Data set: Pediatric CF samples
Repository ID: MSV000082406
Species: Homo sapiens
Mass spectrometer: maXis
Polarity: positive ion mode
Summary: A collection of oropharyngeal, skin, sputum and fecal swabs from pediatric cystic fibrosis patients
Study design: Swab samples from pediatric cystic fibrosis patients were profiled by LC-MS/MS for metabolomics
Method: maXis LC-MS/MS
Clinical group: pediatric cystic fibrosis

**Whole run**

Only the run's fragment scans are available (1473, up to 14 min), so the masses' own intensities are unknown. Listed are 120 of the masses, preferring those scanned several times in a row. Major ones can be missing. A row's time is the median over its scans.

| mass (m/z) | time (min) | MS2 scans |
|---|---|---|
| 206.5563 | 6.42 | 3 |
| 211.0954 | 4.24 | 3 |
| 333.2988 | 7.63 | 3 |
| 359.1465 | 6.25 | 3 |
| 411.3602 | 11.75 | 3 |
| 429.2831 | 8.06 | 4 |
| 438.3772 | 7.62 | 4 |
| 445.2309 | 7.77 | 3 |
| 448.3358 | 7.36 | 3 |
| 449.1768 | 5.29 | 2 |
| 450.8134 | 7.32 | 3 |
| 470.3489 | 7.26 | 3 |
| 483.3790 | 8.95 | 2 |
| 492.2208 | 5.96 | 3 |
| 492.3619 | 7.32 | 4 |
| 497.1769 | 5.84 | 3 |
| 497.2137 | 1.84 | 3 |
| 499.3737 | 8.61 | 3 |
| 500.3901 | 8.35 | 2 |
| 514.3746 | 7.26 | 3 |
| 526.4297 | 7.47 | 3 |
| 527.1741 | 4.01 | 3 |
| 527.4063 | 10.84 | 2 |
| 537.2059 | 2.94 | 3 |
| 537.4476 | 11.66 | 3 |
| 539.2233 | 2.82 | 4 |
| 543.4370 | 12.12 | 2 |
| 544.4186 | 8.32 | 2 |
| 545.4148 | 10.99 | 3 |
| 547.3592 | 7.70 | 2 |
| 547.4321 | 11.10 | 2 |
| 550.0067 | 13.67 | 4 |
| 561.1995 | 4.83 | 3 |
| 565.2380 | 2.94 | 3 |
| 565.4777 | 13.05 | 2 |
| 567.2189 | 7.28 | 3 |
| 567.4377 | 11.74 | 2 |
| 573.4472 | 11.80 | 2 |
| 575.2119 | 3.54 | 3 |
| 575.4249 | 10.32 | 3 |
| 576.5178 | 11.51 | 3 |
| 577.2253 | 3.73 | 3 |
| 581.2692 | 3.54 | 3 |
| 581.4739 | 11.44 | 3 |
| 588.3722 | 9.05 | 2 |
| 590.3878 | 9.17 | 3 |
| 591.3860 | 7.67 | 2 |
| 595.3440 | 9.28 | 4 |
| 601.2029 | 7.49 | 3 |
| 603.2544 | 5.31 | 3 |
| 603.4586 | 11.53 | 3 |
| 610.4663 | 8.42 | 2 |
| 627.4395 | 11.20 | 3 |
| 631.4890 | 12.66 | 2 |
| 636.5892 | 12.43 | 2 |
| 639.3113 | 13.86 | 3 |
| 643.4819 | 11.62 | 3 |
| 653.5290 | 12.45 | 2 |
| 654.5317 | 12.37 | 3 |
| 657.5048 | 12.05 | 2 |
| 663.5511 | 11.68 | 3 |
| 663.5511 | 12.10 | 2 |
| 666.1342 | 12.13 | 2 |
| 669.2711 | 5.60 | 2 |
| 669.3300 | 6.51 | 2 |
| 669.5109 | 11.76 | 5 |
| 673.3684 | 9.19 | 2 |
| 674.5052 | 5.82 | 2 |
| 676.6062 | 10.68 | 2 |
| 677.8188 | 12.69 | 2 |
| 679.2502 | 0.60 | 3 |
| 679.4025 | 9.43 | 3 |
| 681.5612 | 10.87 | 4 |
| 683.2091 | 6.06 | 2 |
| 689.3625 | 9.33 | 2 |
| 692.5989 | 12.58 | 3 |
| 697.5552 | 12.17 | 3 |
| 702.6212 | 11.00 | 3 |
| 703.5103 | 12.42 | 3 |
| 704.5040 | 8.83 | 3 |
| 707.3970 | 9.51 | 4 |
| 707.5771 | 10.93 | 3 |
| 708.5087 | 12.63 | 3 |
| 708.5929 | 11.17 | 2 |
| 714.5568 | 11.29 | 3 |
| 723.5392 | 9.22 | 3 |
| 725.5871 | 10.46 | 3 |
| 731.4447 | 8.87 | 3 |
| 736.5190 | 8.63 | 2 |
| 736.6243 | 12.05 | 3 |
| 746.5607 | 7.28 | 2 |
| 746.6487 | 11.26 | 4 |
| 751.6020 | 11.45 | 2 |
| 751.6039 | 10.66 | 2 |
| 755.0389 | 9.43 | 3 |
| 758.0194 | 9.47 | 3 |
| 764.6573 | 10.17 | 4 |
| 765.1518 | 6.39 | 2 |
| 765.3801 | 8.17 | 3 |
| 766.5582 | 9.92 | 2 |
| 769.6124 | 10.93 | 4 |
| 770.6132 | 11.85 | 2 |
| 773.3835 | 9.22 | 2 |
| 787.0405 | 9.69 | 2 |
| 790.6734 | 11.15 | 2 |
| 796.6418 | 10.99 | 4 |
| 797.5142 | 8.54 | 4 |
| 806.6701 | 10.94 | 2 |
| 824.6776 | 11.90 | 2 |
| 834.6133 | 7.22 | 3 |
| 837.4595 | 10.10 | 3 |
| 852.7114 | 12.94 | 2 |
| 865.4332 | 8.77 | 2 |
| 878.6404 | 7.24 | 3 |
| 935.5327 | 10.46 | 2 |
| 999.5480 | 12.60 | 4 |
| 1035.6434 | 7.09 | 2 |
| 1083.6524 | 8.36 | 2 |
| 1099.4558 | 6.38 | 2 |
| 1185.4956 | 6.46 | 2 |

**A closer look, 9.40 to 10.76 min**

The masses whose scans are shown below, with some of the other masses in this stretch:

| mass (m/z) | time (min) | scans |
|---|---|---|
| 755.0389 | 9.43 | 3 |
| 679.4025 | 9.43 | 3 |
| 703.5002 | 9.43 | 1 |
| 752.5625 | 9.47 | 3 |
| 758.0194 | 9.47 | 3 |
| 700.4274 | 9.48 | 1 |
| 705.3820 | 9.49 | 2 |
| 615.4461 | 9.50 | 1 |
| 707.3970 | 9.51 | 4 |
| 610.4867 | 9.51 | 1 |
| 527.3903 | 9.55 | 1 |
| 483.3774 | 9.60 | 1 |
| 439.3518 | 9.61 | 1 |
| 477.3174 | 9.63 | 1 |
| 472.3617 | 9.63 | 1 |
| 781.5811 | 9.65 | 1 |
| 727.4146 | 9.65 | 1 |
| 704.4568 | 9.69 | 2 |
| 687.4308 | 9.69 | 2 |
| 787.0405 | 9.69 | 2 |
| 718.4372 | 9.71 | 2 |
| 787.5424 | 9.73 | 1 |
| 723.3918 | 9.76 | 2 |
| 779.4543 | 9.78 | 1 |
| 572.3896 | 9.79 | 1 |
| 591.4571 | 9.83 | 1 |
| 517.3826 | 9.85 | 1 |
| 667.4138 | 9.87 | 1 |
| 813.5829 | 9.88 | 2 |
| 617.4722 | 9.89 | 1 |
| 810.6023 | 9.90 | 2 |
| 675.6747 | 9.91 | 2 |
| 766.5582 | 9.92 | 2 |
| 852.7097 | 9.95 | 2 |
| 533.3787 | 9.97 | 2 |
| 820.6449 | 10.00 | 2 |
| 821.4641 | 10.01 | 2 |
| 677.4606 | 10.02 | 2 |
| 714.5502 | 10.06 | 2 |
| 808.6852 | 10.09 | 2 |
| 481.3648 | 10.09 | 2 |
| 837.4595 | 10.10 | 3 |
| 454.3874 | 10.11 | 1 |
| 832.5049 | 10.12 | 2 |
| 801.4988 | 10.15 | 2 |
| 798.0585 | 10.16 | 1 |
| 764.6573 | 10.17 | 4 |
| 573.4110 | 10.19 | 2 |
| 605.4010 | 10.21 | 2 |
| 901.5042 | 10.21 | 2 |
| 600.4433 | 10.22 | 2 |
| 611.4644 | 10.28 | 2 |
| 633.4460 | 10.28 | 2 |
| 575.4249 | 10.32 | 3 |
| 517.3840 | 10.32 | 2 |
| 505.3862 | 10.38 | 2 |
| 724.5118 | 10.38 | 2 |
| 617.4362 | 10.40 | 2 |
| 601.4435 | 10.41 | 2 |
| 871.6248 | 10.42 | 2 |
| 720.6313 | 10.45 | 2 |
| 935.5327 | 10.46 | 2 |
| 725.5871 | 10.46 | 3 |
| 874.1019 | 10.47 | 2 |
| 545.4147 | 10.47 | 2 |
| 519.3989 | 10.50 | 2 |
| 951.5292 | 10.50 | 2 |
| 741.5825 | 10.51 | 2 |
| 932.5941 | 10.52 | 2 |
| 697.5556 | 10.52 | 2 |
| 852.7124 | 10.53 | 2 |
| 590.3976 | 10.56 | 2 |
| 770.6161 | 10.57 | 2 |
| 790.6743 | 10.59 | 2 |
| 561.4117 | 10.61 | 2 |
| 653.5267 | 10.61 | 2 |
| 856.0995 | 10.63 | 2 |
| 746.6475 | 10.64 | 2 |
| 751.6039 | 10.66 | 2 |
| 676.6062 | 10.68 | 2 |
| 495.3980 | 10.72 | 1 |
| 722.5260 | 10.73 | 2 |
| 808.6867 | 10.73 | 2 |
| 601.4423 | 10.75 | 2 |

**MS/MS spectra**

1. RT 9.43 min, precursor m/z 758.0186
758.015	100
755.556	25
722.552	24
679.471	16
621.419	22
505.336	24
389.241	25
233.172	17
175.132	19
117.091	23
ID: By mass alone: 117.091 C6H13O2+. No formula scored well. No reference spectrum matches.

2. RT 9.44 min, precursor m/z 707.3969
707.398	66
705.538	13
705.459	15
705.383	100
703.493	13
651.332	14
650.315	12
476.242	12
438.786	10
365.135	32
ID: Losses from the precursor: C4H8 to 651.332. No formula scored well. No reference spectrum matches.

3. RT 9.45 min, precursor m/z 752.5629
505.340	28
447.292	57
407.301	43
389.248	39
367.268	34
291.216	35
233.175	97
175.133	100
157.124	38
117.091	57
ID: By mass alone: 117.091 C6H13O2+. Candidate ion formulas, none certain: C43H78NO9+ 0.37. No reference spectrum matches.

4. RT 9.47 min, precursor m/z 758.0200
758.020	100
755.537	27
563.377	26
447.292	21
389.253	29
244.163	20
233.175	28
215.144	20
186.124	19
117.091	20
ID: By mass alone: 117.091 C6H13O2+. No formula scored well. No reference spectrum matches.

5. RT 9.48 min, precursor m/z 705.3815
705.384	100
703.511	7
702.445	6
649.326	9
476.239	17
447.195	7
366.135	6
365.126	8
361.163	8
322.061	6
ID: Ion formula probably C36H58NaO12+. This scan alone may not settle the call.

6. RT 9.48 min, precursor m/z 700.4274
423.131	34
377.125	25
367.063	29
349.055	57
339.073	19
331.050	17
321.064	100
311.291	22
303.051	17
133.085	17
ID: Ion formula probably C36H62NO12+. This scan alone may not settle the call.

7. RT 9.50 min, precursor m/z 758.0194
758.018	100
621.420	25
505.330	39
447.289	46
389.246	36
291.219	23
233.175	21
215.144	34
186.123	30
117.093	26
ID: No formula scored well. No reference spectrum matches.

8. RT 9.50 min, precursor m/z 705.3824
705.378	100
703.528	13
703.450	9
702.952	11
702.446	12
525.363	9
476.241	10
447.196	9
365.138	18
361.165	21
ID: Ion formula probably C36H58NaO12+. This scan alone may not settle the call.

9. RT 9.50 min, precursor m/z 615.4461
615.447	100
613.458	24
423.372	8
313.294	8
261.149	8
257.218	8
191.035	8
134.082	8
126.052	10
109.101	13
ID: By mass alone: 109.101 C8H13+. No formula scored well. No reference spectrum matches.

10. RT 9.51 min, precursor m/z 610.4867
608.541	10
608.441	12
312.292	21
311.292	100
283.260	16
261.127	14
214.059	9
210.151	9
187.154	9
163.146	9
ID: Ion formula C32H68NO9+; adduct and structure open. This scan alone may not settle the call.

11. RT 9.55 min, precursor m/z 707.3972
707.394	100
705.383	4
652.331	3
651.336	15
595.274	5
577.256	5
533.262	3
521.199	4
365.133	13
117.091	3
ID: Losses from the precursor: C4H8 to 651.336. By mass alone: 117.091 C6H13O2+. No formula scored well. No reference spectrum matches.

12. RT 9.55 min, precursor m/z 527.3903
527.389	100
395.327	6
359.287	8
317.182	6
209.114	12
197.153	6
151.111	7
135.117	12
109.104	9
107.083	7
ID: Ion formula C28H56NaO7+; adduct and structure open. Another ion of the same compound would help confirm this.

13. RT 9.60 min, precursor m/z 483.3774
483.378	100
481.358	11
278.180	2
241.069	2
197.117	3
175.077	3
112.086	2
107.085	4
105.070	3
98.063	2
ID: Ion formula probably C30H52NaO3+. This scan alone may not settle the call.

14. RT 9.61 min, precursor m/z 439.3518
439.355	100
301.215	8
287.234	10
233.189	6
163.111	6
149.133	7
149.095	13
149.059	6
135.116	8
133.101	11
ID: By mass alone: 149.133 C11H17+, 135.116 C10H15+, 133.101 C10H13+. No formula scored well. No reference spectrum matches.

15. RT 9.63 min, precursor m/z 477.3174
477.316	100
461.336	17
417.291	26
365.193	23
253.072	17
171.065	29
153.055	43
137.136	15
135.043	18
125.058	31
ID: Ion formula probably C26H46NaO6+. This scan alone may not settle the call.

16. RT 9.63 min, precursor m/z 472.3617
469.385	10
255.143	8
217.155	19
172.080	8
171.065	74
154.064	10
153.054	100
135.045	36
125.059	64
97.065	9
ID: C26H50NO6+; most likely C26H46O6 as [M+NH4]+. No structure assigned. This scan alone may not settle the call.
Peak assignments: 171.065 C8H11O4+ | 153.054 C8H9O3+ | 125.059 C7H9O2+ | 97.065 C6H9O+

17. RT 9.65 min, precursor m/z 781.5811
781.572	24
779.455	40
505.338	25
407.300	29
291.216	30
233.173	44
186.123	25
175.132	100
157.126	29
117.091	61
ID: By mass alone: 117.091 C6H13O2+. No formula scored well. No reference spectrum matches.

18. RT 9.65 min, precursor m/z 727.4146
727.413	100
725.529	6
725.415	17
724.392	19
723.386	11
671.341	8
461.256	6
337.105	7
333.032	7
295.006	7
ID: No formula scored well. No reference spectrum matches.

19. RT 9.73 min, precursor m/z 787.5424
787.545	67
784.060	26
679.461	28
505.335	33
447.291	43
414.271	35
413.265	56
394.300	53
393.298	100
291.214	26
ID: No formula scored well. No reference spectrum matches.

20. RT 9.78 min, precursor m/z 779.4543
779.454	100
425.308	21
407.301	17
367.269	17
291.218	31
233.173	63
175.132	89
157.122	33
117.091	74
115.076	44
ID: By mass alone: 117.091 C6H13O2+, 115.076 C6H11O2+. No formula scored well. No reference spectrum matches.

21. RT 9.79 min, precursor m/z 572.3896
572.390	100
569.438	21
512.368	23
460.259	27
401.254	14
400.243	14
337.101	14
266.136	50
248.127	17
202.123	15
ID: Losses from the precursor: C2H4O2 to 512.368. No formula scored well. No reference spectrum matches.

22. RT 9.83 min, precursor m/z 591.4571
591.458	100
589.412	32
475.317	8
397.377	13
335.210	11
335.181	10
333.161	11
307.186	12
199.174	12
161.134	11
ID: Ion formula probably C34H64NaO6+. This scan alone may not settle the call.

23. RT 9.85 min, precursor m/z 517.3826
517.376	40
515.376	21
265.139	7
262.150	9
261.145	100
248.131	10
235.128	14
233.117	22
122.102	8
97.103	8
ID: C30H54NaO5+; most likely C30H54O5 as [M+Na]+. No structure assigned. This scan alone may not settle the call.
Peak assignments: 265.139 C13H22NaO4+ | 261.145 C14H22NaO3+ | 233.117 C14H17O3+

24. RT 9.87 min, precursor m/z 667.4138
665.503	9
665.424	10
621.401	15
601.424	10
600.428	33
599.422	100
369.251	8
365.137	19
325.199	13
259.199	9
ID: Ion formula probably C38H60NaO8+. This scan alone may not settle the call. Some main peaks are unassigned, so the spectrum may be mixed.

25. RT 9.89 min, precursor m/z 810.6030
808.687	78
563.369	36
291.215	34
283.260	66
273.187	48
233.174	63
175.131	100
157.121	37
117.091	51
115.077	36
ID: Ion formula probably C46H85NO8P+. This scan alone may not settle the call.

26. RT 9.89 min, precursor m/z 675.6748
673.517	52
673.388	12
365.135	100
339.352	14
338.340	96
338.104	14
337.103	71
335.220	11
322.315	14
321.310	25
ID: Ion formula probably C44H87N2O2+.

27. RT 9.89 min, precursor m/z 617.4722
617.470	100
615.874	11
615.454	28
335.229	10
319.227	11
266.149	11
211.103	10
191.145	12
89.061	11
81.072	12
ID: Ion formula probably C36H66NaO6+. This scan alone may not settle the call.

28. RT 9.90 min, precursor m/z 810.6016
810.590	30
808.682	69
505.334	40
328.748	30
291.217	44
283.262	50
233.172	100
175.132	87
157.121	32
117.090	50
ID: Ion formula probably C46H85NO8P+. This scan alone may not settle the call.

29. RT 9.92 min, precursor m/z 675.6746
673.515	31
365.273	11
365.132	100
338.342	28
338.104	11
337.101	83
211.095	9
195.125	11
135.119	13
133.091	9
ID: Ion formula C44H87N2O2+; adduct and structure open. This scan alone may not settle the call.

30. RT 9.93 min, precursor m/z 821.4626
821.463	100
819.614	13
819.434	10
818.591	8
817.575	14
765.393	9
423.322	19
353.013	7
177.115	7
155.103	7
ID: Ion formula probably C42H70NaO14+. This scan alone may not settle the call.

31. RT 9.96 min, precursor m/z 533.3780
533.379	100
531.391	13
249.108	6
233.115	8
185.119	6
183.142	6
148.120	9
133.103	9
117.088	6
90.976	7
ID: Ion formula probably C30H54NaO6+. Another ion of the same compound would help confirm this.

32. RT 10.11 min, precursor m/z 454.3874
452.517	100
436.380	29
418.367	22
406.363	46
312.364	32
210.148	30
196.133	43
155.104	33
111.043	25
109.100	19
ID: Ion formula probably C27H52NO4+.

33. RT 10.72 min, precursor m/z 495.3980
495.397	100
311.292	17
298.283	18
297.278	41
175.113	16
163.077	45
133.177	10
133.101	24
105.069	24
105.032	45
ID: By mass alone: 133.101 C10H13+, 105.069 C8H9+. No formula scored well. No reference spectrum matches.

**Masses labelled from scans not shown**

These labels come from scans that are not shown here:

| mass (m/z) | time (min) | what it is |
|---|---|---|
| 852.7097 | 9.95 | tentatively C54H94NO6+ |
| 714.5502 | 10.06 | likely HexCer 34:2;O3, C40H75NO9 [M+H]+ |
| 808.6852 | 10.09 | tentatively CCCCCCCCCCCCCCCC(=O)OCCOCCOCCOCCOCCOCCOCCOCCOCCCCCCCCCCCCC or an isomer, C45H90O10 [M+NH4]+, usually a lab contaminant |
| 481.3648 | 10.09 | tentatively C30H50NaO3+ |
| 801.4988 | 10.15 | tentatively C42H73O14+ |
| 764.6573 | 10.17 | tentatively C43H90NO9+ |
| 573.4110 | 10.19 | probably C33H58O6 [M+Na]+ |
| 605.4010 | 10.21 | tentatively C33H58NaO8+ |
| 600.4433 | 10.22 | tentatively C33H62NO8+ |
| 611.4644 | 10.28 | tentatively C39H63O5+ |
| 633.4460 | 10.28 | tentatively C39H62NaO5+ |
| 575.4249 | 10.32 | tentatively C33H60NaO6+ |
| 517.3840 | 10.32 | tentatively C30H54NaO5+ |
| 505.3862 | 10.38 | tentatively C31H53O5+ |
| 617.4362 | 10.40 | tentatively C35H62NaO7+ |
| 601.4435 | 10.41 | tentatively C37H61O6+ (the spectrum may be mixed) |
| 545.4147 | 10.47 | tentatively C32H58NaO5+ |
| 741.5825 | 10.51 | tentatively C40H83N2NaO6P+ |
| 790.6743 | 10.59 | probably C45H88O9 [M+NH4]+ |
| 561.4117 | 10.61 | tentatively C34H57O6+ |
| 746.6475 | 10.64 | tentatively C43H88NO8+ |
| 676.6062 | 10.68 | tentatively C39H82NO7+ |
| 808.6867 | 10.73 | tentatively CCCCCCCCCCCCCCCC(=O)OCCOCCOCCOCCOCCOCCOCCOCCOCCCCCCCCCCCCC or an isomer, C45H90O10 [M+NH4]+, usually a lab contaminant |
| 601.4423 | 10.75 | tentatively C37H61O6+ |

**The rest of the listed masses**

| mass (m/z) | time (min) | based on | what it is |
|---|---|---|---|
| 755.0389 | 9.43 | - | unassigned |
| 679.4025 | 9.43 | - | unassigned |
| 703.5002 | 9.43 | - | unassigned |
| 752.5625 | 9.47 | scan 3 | unassigned |
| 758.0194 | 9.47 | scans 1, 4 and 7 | unassigned |
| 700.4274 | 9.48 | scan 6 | tentatively C36H62NO12+ |
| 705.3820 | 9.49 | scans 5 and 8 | tentatively C36H58NaO12+ |
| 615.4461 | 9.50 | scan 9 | unassigned |
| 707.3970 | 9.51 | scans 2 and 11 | unassigned |
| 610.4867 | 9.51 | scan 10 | probably C32H68NO9+ |
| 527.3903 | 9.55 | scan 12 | probably C28H56NaO7+ |
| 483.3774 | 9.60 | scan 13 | tentatively C30H52NaO3+ |
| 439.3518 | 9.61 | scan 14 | unassigned |
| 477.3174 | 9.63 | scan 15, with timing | probably [M+Na]+ of the molecule that gives 472.3617 (C26H46O6) |
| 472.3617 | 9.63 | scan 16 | probably C26H46O6 [M+NH4]+ |
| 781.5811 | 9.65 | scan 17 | unassigned |
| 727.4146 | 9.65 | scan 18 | unassigned |
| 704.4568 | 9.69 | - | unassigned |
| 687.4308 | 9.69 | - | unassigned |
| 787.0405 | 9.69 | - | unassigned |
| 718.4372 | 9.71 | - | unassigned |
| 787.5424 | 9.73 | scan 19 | unassigned |
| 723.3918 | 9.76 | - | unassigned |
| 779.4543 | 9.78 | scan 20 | unassigned |
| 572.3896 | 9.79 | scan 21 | unassigned |
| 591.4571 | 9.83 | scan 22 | tentatively C34H64NaO6+ |
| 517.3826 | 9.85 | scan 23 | probably C30H54O5 [M+Na]+ |
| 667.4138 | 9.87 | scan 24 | tentatively C38H60NaO8+ (the spectrum may be mixed) |
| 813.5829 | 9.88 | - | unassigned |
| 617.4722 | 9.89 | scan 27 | tentatively C36H66NaO6+ |
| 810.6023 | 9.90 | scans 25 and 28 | tentatively C46H85NO8P+ |
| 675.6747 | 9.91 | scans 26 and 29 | tentatively C44H87N2O2+ |
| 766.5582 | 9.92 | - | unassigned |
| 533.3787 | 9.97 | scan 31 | tentatively C30H54NaO6+ |
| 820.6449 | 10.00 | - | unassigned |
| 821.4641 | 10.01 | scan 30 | tentatively C42H70NaO14+ |
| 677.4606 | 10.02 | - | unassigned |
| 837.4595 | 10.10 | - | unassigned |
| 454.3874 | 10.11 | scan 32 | tentatively C27H52NO4+ |
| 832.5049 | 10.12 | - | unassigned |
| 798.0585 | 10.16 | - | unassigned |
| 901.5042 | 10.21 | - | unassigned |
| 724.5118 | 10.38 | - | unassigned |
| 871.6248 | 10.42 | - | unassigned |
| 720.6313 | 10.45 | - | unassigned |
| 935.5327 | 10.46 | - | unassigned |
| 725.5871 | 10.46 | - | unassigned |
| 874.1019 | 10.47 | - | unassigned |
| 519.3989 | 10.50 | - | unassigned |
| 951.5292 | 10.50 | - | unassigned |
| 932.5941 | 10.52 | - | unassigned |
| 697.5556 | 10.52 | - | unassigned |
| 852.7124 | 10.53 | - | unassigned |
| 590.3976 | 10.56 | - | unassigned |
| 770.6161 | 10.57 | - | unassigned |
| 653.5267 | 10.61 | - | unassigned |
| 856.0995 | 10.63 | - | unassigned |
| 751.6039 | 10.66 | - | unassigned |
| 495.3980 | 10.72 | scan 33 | unassigned |
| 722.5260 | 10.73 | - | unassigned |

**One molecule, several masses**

- At 9.63 min, 2 masses probably come from one molecule, C26H46O6: 472.3617 [M+NH4]+ and 477.3174 [M+Na]+.